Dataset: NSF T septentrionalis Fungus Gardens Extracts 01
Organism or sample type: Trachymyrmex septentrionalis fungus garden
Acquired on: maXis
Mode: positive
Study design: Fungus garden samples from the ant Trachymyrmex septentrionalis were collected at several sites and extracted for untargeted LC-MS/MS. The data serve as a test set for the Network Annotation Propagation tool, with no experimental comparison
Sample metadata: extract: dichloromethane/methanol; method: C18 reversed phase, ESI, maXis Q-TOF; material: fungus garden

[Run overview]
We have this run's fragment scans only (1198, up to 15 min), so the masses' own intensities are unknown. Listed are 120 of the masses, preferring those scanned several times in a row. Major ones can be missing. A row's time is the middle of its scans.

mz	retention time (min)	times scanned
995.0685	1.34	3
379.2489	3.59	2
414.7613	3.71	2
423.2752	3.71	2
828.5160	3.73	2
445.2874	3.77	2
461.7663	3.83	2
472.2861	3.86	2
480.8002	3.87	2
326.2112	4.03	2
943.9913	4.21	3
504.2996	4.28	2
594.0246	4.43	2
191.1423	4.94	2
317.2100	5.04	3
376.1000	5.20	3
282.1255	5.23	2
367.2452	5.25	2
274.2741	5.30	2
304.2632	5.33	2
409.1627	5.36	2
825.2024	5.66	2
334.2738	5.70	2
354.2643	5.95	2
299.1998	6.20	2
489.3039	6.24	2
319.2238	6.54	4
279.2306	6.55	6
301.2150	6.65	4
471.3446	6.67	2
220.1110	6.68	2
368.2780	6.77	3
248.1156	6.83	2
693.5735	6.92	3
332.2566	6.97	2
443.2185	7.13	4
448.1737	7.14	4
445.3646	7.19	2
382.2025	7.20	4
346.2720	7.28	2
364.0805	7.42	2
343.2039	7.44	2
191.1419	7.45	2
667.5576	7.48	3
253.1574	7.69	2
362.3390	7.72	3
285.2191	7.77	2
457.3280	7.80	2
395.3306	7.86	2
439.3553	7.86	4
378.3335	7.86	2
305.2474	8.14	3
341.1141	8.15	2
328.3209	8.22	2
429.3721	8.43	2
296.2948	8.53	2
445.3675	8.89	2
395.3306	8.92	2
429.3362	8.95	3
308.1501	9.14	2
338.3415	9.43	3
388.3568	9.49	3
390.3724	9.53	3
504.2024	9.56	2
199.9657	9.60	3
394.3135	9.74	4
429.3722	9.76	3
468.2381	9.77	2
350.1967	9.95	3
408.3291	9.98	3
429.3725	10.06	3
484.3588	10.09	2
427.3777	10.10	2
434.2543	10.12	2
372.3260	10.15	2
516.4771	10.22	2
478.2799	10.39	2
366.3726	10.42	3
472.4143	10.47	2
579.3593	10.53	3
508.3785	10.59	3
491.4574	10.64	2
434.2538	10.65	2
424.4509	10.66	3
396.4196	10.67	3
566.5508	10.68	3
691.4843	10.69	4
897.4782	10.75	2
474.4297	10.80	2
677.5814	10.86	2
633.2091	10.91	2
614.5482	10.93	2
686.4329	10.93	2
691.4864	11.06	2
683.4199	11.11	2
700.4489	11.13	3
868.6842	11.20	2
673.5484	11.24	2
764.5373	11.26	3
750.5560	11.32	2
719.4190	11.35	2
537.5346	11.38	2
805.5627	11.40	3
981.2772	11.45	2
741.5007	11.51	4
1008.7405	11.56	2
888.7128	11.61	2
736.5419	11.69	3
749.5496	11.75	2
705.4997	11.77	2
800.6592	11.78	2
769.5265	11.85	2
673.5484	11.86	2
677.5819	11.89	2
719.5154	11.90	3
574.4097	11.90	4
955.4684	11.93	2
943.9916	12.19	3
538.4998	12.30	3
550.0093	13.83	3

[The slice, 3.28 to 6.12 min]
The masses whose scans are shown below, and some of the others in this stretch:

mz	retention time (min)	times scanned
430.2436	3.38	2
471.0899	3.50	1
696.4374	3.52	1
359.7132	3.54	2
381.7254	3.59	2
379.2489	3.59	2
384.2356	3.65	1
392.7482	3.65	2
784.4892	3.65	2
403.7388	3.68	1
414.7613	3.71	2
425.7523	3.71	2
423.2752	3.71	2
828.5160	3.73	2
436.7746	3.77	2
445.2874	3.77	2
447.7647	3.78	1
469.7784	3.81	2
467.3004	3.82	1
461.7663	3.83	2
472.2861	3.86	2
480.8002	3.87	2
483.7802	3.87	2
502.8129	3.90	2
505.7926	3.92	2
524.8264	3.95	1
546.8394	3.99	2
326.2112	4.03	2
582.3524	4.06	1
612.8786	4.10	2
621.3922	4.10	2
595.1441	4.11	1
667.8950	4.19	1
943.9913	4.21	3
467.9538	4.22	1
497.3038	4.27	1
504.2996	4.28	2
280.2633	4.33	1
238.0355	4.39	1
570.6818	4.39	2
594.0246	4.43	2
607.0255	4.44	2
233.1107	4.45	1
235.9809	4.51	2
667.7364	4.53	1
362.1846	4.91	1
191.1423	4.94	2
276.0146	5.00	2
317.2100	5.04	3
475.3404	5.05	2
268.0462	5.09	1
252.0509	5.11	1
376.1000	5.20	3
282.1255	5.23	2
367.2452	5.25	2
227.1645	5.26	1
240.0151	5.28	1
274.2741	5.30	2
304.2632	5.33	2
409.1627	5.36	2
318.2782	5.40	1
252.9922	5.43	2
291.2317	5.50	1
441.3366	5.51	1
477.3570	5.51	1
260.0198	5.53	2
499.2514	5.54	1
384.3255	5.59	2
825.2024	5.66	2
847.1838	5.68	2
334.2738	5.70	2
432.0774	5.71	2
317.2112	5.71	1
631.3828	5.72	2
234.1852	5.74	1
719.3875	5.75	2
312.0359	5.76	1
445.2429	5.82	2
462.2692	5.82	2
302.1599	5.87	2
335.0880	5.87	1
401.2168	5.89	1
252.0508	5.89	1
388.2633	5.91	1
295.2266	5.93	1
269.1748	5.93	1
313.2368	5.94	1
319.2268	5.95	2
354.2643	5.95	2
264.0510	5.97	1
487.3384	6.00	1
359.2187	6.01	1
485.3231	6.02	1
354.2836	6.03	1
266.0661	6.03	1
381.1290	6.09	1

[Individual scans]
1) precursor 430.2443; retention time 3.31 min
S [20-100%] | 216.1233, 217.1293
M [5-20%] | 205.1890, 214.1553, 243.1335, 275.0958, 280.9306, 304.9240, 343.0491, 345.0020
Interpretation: Tentative composition C22H32N5O4+.
Fragment ions: m/z 214.1553 C10H20N3O2+ | m/z 243.1335 C11H19N2O4+

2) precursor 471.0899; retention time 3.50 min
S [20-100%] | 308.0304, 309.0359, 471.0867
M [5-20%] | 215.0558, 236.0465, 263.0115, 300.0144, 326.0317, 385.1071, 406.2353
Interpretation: The ion is C21H20NaO11+.

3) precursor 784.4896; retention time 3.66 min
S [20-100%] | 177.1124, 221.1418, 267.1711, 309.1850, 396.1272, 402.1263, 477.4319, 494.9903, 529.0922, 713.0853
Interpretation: Tentative composition C34H74NO18+.

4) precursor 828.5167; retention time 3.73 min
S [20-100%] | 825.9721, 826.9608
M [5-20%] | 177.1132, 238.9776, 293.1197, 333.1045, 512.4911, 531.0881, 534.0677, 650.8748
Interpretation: Tentative composition C36H78NO19+. A better scan would help confirm this. Much of the strong signal is not assigned to this ion.

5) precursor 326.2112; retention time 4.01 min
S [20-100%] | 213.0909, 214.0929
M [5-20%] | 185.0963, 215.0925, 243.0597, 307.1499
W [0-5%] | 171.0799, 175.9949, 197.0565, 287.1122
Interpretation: Tentative composition C21H28NO2+. A better scan would help confirm this.
Fragment ions: m/z 171.0799 C12H11O+ | m/z 185.0963 C13H13O+ | m/z 213.0909 C14H13O2+

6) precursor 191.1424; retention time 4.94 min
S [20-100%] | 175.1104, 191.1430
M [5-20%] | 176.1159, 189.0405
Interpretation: The ion is C13H19O+. A better scan would help confirm this.

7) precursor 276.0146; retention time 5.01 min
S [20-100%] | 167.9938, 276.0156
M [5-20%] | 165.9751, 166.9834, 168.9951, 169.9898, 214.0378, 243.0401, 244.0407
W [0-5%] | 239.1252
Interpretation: Tentative composition C13H10NO2S2+.

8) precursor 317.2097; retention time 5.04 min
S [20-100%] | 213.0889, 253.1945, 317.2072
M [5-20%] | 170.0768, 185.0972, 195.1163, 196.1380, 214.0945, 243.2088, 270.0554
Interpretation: The ion is C20H29O3+. A better scan would help confirm this. Much of the strong signal is not assigned to this ion.

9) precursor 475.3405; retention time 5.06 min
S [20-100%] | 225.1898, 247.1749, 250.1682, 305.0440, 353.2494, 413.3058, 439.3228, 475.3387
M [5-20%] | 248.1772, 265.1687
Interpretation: Tentative composition C29H47O5+. A better scan would help confirm this. Much of the strong signal is not assigned to this ion.

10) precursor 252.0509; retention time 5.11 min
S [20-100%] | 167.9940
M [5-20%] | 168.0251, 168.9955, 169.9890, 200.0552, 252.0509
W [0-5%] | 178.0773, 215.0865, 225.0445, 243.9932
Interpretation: Formula candidates: C12H14NOS2+ 0.18.

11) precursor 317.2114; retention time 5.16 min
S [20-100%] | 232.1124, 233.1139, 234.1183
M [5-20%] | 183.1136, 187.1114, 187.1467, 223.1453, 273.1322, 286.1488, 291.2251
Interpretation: The ion is C20H29O3+. A better scan would help confirm this. Much of the strong signal is not assigned to this ion.

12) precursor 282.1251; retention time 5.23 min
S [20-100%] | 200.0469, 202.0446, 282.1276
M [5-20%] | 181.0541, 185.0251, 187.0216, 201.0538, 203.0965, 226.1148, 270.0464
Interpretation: Ion C19H17NNa+, likely [M+Na]+ of C19H17N; structure open. Another ion of the same compound would help confirm this.
Fragment ions: m/z 200.0469 C13H7NNa+ loss of C6H10 | m/z 201.0538 C13H8NNa+• | m/z 282.1276 C19H17NNa+ precursor

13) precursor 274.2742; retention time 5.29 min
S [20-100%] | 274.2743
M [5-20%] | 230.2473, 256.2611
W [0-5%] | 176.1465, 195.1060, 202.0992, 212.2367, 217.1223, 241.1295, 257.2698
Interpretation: Tentative composition C16H36NO2+.

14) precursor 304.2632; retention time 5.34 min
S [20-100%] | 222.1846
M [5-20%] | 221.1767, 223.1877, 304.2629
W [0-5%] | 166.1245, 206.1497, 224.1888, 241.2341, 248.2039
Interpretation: Ion C20H34NO+, likely [M+H]+ of C20H33NO; structure open.
Fragment ions: m/z 221.1767 C14H23NO+• | m/z 222.1846 C14H24NO+ loss of C6H10 | m/z 304.2629 C20H34NO+ precursor
Ranked candidates for C20H33NO [M+H]+: 2,4-ditert-butyl-6-(cyclohexylamino)phenol, CC(C)(C)c1cc(NC2CCCCC2)c(O)c(C(C)(C)C)c1, p=22% | CC(C)(C)c1cc(NC2CCCCC2)cc(C(C)(C)C)c1O (in silico), p=9% | other, p=69%

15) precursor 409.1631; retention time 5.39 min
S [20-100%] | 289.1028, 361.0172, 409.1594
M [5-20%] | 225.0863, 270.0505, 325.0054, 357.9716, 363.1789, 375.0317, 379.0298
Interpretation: Tentative composition C22H26NaO6+. A better scan would help confirm this.

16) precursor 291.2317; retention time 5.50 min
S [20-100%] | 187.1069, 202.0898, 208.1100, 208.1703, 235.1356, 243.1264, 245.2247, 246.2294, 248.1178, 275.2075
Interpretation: Tentative composition C19H31O2+.

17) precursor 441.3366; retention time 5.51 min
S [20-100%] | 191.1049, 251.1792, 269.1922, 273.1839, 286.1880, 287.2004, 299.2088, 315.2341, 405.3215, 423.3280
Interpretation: The ion is C29H45O3+.

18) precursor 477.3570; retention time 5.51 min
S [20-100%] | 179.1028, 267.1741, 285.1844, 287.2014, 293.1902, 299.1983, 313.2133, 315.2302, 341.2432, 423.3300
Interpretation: Tentative composition C29H49O5+. Much of the strong signal is not assigned to this ion.

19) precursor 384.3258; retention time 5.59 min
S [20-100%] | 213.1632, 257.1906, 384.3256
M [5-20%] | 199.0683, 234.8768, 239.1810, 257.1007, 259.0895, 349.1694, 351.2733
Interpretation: Tentative composition C26H42NO+. Much of the strong signal is not assigned to this ion.

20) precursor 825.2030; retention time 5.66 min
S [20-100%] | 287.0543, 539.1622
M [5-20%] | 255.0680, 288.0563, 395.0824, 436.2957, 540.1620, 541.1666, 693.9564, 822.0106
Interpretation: Ion C43H37O17+, likely [M+H]+ of C43H36O17; structure open.
Fragment ions: m/z 287.0543 C15H11O6+ | m/z 395.0824 C14H19O13+ | m/z 540.1620 C28H28O11+• | m/z 541.1666 C35H25O6+
Ranked candidates for C43H36O17 [M+H]+: CC(=O)OC1C(COC(=O)C=Cc2ccc(O)cc2)OC(Oc2c(-c3ccc(O)cc3)oc3cc(O)cc(O)c3c2=O)C(OC(=O)C=Cc2ccc(O)cc2)C1OC(C)=O, p=38% | CC(=O)OCC1OC(Oc2c(-c3ccc(O)cc3)oc3cc(O)cc(O)c3c2=O)C(OC(=O)C=Cc2ccc(O)cc2)C(OC(C)=O)C1OC(=O)C=Cc1ccc(O)cc1, p=12% | CC(=O)OC1C(Oc2c(-c3ccc(O)cc3)oc3cc(O)cc(O)c3c2=O)OC(COC(=O)C=Cc2ccc(O)cc2)C(OC(=O)C=Cc2ccc(O)cc2)C1OC(C)=O, p=8% | CC(=O)OC1C(Oc2cc(O)c3c(=O)c(O)c(-c4ccc(O)cc4)oc3c2)OC(COC(=O)C=Cc2ccc(O)cc2)C(OC(=O)C=Cc2ccc(O)cc2)C1OC(C)=O, p=4% | other, p=38%

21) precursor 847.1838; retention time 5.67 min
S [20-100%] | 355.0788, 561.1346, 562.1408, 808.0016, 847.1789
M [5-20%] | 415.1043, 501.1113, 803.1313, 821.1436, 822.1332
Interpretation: Appears at about the same time as scan 20, and together they fit one molecule, C43H36O17, as [M+H]+ there and [M+Na]+ here. [M+Na]+ of C43H36O17; a weak lead is CC(=O)OC1C(COC(=O)C=Cc2ccc(O)cc2)OC(Oc2c(-c3ccc(O)cc3)oc3cc(O)cc(O)c3c2=O)C(OC(=O)C=Cc2ccc(O)cc2)C1OC(C)=O or something close to it. Class: Flavonoids.
Fragment ions: m/z 355.0788 C17H16NaO7+ | m/z 847.1789 C43H36NaO17+ precursor
Ranked candidates for C43H36O17 [M+Na]+: CC(=O)OC1C(COC(=O)C=Cc2ccc(O)cc2)OC(Oc2c(-c3ccc(O)cc3)oc3cc(O)cc(O)c3c2=O)C(OC(=O)C=Cc2ccc(O)cc2)C1OC(C)=O, p=37% | CC(=O)OC1C(Oc2c(-c3ccc(O)cc3)oc3cc(O)cc(O)c3c2=O)OC(COC(=O)C=Cc2ccc(O)cc2)C(OC(=O)C=Cc2ccc(O)cc2)C1OC(C)=O, p=14% | CC(=O)OCC1OC(Oc2c(-c3ccc(O)cc3)oc3cc(O)cc(O)c3c2=O)C(OC(=O)C=Cc2ccc(O)cc2)C(OC(C)=O)C1OC(=O)C=Cc1ccc(O)cc1, p=13% | other, p=36%

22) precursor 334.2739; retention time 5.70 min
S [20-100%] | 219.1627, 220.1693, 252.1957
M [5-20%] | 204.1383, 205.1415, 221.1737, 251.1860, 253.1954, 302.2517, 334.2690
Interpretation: The ion is C21H36NO2+.
Fragment ions: m/z 204.1383 C13H18NO+ | m/z 220.1693 C14H22NO+ | m/z 252.1957 C15H26NO2+ loss of C6H10 | m/z 253.1954 C19H25+

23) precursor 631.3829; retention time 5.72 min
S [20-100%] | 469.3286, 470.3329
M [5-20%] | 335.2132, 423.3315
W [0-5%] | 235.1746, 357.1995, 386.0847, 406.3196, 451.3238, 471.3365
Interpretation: Tentative composition C36H55O9+. A better scan would help confirm this.
Fragment ions: m/z 423.3315 C22H47O7+ | m/z 469.3286 C30H45O4+

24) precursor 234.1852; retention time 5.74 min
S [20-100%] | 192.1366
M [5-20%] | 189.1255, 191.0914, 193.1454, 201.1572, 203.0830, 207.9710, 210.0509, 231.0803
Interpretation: Ion C15H24NO+, likely [M+H]+ of C15H23NO; structure open.

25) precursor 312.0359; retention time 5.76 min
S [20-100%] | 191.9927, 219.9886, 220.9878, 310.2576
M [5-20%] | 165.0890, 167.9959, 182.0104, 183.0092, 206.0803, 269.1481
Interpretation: Ion C13H14NO4S2+, likely [M+H]+ of C13H13NO4S2; structure open.
Fragment ions: m/z 191.9927 C9H6NS2+ | m/z 206.0803 C11H12NO3+ | m/z 219.9886 C10H6NOS2+ loss of C3H8O3

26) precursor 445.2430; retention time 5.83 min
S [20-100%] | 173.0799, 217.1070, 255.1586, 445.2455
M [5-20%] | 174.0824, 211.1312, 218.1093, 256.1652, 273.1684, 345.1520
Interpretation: The ion is C22H37O9+. Another ion of the same compound would help confirm this.
Fragment ions: m/z 173.0799 C8H13O4+ | m/z 217.1070 C10H17O5+ | m/z 255.1586 C14H23O4+ | m/z 273.1684 C14H25O5+ | m/z 445.2455 C22H37O9+ precursor

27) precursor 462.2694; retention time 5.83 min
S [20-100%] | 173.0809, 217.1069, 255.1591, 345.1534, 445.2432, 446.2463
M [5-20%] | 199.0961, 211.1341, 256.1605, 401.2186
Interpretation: Ion C22H40NO9+, likely [M+NH4]+ of C22H36O9; structure open. Class: Carboxylic acids and derivatives.
Fragment ions: m/z 173.0809 C8H13O4+ | m/z 199.0961 C10H15O4+ | m/z 217.1069 C10H17O5+ | m/z 255.1591 C14H23O4+ | m/z 345.1534 C16H25O8+ | m/z 401.2186 C20H33O8+ loss of C2H7NO | m/z 445.2432 C22H37O9+ loss of NH3

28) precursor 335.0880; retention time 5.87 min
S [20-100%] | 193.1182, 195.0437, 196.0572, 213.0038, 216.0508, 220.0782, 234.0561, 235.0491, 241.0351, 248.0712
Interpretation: Tentative composition C18H16NaO5+. Another ion of the same compound would help confirm this. Much of the strong signal is not assigned to this ion.

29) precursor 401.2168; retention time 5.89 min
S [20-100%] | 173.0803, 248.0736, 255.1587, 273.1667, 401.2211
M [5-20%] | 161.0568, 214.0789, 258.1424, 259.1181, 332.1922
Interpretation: Tentative composition C20H33O8+. Much of the strong signal is not assigned to this ion.

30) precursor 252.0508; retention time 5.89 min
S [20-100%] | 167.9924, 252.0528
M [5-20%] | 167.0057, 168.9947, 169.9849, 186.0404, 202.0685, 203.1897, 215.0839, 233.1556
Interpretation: Formula candidates: C11H10NO6+ 0.44.

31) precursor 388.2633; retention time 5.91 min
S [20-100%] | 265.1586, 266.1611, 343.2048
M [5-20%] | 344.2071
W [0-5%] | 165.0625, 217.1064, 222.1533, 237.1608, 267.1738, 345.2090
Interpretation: Tentative composition C27H34NO+.
Fragment ions: m/z 265.1586 C19H21O+ | m/z 343.2048 C25H27O+ loss of C2H7N

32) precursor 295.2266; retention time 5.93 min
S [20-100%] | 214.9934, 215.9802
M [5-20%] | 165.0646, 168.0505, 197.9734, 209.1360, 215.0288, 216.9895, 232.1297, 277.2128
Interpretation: Tentative composition C18H31O3+. Much of the strong signal is not assigned to this ion.

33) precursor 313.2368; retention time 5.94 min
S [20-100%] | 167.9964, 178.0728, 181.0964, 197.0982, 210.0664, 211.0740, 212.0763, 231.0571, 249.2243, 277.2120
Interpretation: Tentative composition C18H33O4+. Much of the strong signal is not assigned to this ion.

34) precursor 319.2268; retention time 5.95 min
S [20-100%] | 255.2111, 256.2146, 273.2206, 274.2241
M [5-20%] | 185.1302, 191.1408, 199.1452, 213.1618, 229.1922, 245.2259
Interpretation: The ion is C20H31O3+. A better scan would help confirm this.
Fragment ions: m/z 245.2259 C18H29+ loss of C2H2O3 | m/z 255.2111 C19H27+ loss of CH2O2 + H2O | m/z 273.2206 C19H29O+ loss of CH2O2

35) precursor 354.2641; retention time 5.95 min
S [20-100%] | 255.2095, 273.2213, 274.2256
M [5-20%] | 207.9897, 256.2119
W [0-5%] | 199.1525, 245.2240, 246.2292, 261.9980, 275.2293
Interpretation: The ion is C20H36NO4+. A better scan would help confirm this.
Fragment ions: m/z 255.2095 C19H27+ | m/z 273.2213 C19H29O+
Ranked candidates for C20H32O4 [M+NH4]+: Dihydroflexibilide, CC1=CCCC(C)(O)C2CC(CCC3(C)OC3CC1)C(C)C(=O)O2, p=16% | other, p=84%

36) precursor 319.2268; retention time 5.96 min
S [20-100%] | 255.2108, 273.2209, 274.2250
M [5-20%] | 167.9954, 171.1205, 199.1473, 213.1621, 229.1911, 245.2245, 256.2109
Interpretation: Ion C20H31O3+, likely [M+H]+ of C20H30O3; structure open.
Fragment ions: m/z 199.1473 C15H19+ | m/z 255.2108 C19H27+ loss of CH2O2 + H2O | m/z 273.2209 C19H29O+ loss of CH2O2
Ranked candidates for C20H30O3 [M+H]+: Isosteviol, CC12CCC3C(CCC4C(C)(C(=O)O)CCCC34C)(CC1=O)C2, p=23% | CC(C)C1=CC2(O)CCC3C(C)(C)CCCC34C(=O)OC24CC1, p=4% | other, p=73%

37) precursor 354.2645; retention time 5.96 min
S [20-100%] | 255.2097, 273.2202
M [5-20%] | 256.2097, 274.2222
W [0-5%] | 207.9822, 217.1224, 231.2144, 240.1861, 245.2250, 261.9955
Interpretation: Ion C20H36NO4+, likely [M+NH4]+ of C20H32O4; structure open. Class: Prenol lipids.
Fragment ions: m/z 255.2097 C19H27+ | m/z 273.2202 C19H29O+

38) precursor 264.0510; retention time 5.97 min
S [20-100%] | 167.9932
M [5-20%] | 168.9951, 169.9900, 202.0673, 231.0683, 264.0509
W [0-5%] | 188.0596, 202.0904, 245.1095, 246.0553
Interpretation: Tentative composition C13H14NOS2+. A better scan would help confirm this.
Fragment ions: m/z 167.9932 C7H6NS2+ loss of C6H8O | m/z 264.0509 C13H14NOS2+ precursor
Ranked candidates for C13H13NOS2 [M+H]+: 2-(1,3-benzothiazol-2-ylsulfanyl)cyclohexan-1-one, O=C1CCCCC1Sc1nc2ccccc2s1, p=29% | other, p=71%

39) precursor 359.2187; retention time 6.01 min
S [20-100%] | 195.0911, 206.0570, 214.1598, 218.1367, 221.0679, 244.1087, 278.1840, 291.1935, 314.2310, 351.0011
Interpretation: Appears at about the same time as scan 37, and together they fit one molecule, C20H32O4, as [M+NH4]+ there and [M+Na]+ here. So this ion is probably C20H32NaO4+.

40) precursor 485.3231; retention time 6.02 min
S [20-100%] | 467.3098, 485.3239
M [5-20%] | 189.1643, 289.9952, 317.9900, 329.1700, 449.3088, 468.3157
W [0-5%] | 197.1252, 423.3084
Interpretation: The ion is C30H45O5+. A better scan would help confirm this.

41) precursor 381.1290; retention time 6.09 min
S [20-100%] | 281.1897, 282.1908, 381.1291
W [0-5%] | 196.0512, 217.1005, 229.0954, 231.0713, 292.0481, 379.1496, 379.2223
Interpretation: Tentative composition C20H22NaO6+. A better scan would help confirm this.

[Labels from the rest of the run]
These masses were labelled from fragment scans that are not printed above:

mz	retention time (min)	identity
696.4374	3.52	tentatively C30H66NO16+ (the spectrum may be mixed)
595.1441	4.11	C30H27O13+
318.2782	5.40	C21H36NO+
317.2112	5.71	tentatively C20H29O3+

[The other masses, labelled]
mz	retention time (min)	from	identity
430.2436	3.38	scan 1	tentatively C22H32N5O4+
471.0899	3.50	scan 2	probably C21H20NaO11+
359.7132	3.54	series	likely an ethoxylated polymer, in a series with steps of C2H4O
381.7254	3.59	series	likely an ethoxylated polymer, in a series with steps of C2H4O
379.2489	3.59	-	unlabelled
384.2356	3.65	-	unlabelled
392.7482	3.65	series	likely an ethoxylated polymer, in a series with steps of C2H4O
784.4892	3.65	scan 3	tentatively C34H74NO18+
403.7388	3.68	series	likely an ethoxylated polymer, in a series with steps of C2H4O
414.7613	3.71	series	likely an ethoxylated polymer, in a series with steps of C2H4O
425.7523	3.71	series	likely an ethoxylated polymer, in a series with steps of C2H4O
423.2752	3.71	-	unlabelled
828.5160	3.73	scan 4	tentatively C36H78NO19+ (the spectrum may be mixed)
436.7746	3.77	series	likely an ethoxylated polymer, in a series with steps of C2H4O
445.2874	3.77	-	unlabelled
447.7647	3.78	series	likely an ethoxylated polymer, in a series with steps of C2H4O
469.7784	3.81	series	likely an ethoxylated polymer, in a series with steps of C2H4O
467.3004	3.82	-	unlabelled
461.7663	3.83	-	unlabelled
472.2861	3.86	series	likely an ethoxylated polymer, in a series with steps of C2H4O
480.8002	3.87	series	likely an ethoxylated polymer, in a series with steps of C2H4O
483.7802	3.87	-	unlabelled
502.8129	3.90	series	likely an ethoxylated polymer, in a series with steps of C2H4O
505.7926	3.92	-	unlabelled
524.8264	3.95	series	likely an ethoxylated polymer, in a series with steps of C2H4O
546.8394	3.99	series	likely an ethoxylated polymer, in a series with steps of C2H4O
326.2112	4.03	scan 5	tentatively C21H28NO2+
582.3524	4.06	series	likely an ethoxylated polymer, in a series with steps of C2H4O
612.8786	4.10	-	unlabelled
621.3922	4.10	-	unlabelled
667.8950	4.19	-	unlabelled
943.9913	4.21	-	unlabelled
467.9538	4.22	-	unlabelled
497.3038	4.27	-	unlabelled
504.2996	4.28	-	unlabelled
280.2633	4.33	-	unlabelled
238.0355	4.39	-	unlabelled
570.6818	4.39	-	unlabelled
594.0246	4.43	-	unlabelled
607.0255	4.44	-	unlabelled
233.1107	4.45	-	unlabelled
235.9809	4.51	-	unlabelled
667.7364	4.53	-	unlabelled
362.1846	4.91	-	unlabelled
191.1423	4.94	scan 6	probably C13H19O+
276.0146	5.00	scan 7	tentatively C13H10NO2S2+
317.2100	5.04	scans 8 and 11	probably C20H29O3+ (the spectrum may be mixed)
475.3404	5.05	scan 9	tentatively C29H47O5+ (the spectrum may be mixed)
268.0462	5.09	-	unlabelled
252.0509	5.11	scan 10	unlabelled
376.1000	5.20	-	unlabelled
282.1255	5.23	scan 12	probably C19H17N [M+Na]+
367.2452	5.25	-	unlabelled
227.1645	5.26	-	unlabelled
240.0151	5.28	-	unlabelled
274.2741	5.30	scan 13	tentatively C16H36NO2+
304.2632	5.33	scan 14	probably C20H33NO [M+H]+
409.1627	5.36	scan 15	tentatively C22H26NaO6+
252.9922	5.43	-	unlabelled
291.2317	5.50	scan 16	tentatively C19H31O2+
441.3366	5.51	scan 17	probably C29H45O3+
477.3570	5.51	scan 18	tentatively C29H49O5+ (the spectrum may be mixed)
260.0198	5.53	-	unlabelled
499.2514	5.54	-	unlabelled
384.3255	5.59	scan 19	tentatively C26H42NO+ (the spectrum may be mixed)
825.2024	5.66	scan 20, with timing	probably [M+H]+ of the molecule that gives 847.1838 (C43H36O17)
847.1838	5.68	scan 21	tentatively CC(=O)OC1C(COC(=O)C=Cc2ccc(O)cc2)OC(Oc2c(-c3ccc(O)cc3)oc3cc(O)cc(O)c3c2=O)C(OC(=O)C=Cc2ccc(O)cc2)C1OC(C)=O or an isomer, C43H36O17 [M+Na]+
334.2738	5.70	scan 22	C21H36NO2+
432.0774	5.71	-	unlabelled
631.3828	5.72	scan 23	tentatively C36H55O9+
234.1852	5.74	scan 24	probably C15H23NO [M+H]+
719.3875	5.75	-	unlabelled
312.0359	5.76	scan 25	probably C13H13NO4S2 [M+H]+
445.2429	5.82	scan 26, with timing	probably [M+H]+ of the molecule that gives 462.2692 (C22H36O9)
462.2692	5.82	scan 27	probably C22H36O9 [M+NH4]+
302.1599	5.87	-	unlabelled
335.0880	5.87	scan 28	tentatively C18H16NaO5+ (the spectrum may be mixed)
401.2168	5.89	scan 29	tentatively C20H33O8+ (the spectrum may be mixed)
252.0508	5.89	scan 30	unlabelled
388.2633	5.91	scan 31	tentatively C27H34NO+
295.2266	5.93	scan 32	tentatively C18H31O3+ (the spectrum may be mixed)
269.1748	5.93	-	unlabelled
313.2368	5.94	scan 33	tentatively C18H33O4+ (the spectrum may be mixed)
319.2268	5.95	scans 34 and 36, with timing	probably [M+H-H2O]+ of the molecule that gives 354.2643 (C20H32O4)
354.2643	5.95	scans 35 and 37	probably C20H32O4 [M+NH4]+
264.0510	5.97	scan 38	tentatively C13H14NOS2+
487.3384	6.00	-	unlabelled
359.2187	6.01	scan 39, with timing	probably [M+Na]+ of the molecule that gives 354.2643 (C20H32O4)
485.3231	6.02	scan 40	probably C30H45O5+
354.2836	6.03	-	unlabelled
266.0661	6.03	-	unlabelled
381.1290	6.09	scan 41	tentatively C20H22NaO6+

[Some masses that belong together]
- At 5.68 min, 2 masses probably come from one molecule, tentatively CC(=O)OC1C(COC(=O)C=Cc2ccc(O)cc2)OC(Oc2c(-c3ccc(O)cc3)oc3cc(O)cc(O)c3c2=O)C(OC(=O)C=Cc2ccc(O)cc2)C1OC(C)=O or an isomer (C43H36O17): 847.1838 [M+Na]+ and 825.2024 [M+H]+.
- At 5.82 min, 2 masses probably come from one molecule, C22H36O9: 462.2692 [M+NH4]+ and 445.2429 [M+H]+.
- At 5.95 min, 3 masses probably come from one molecule, C20H32O4: 354.2643 [M+NH4]+, 359.2187 [M+Na]+ and 319.2268 [M+H-H2O]+.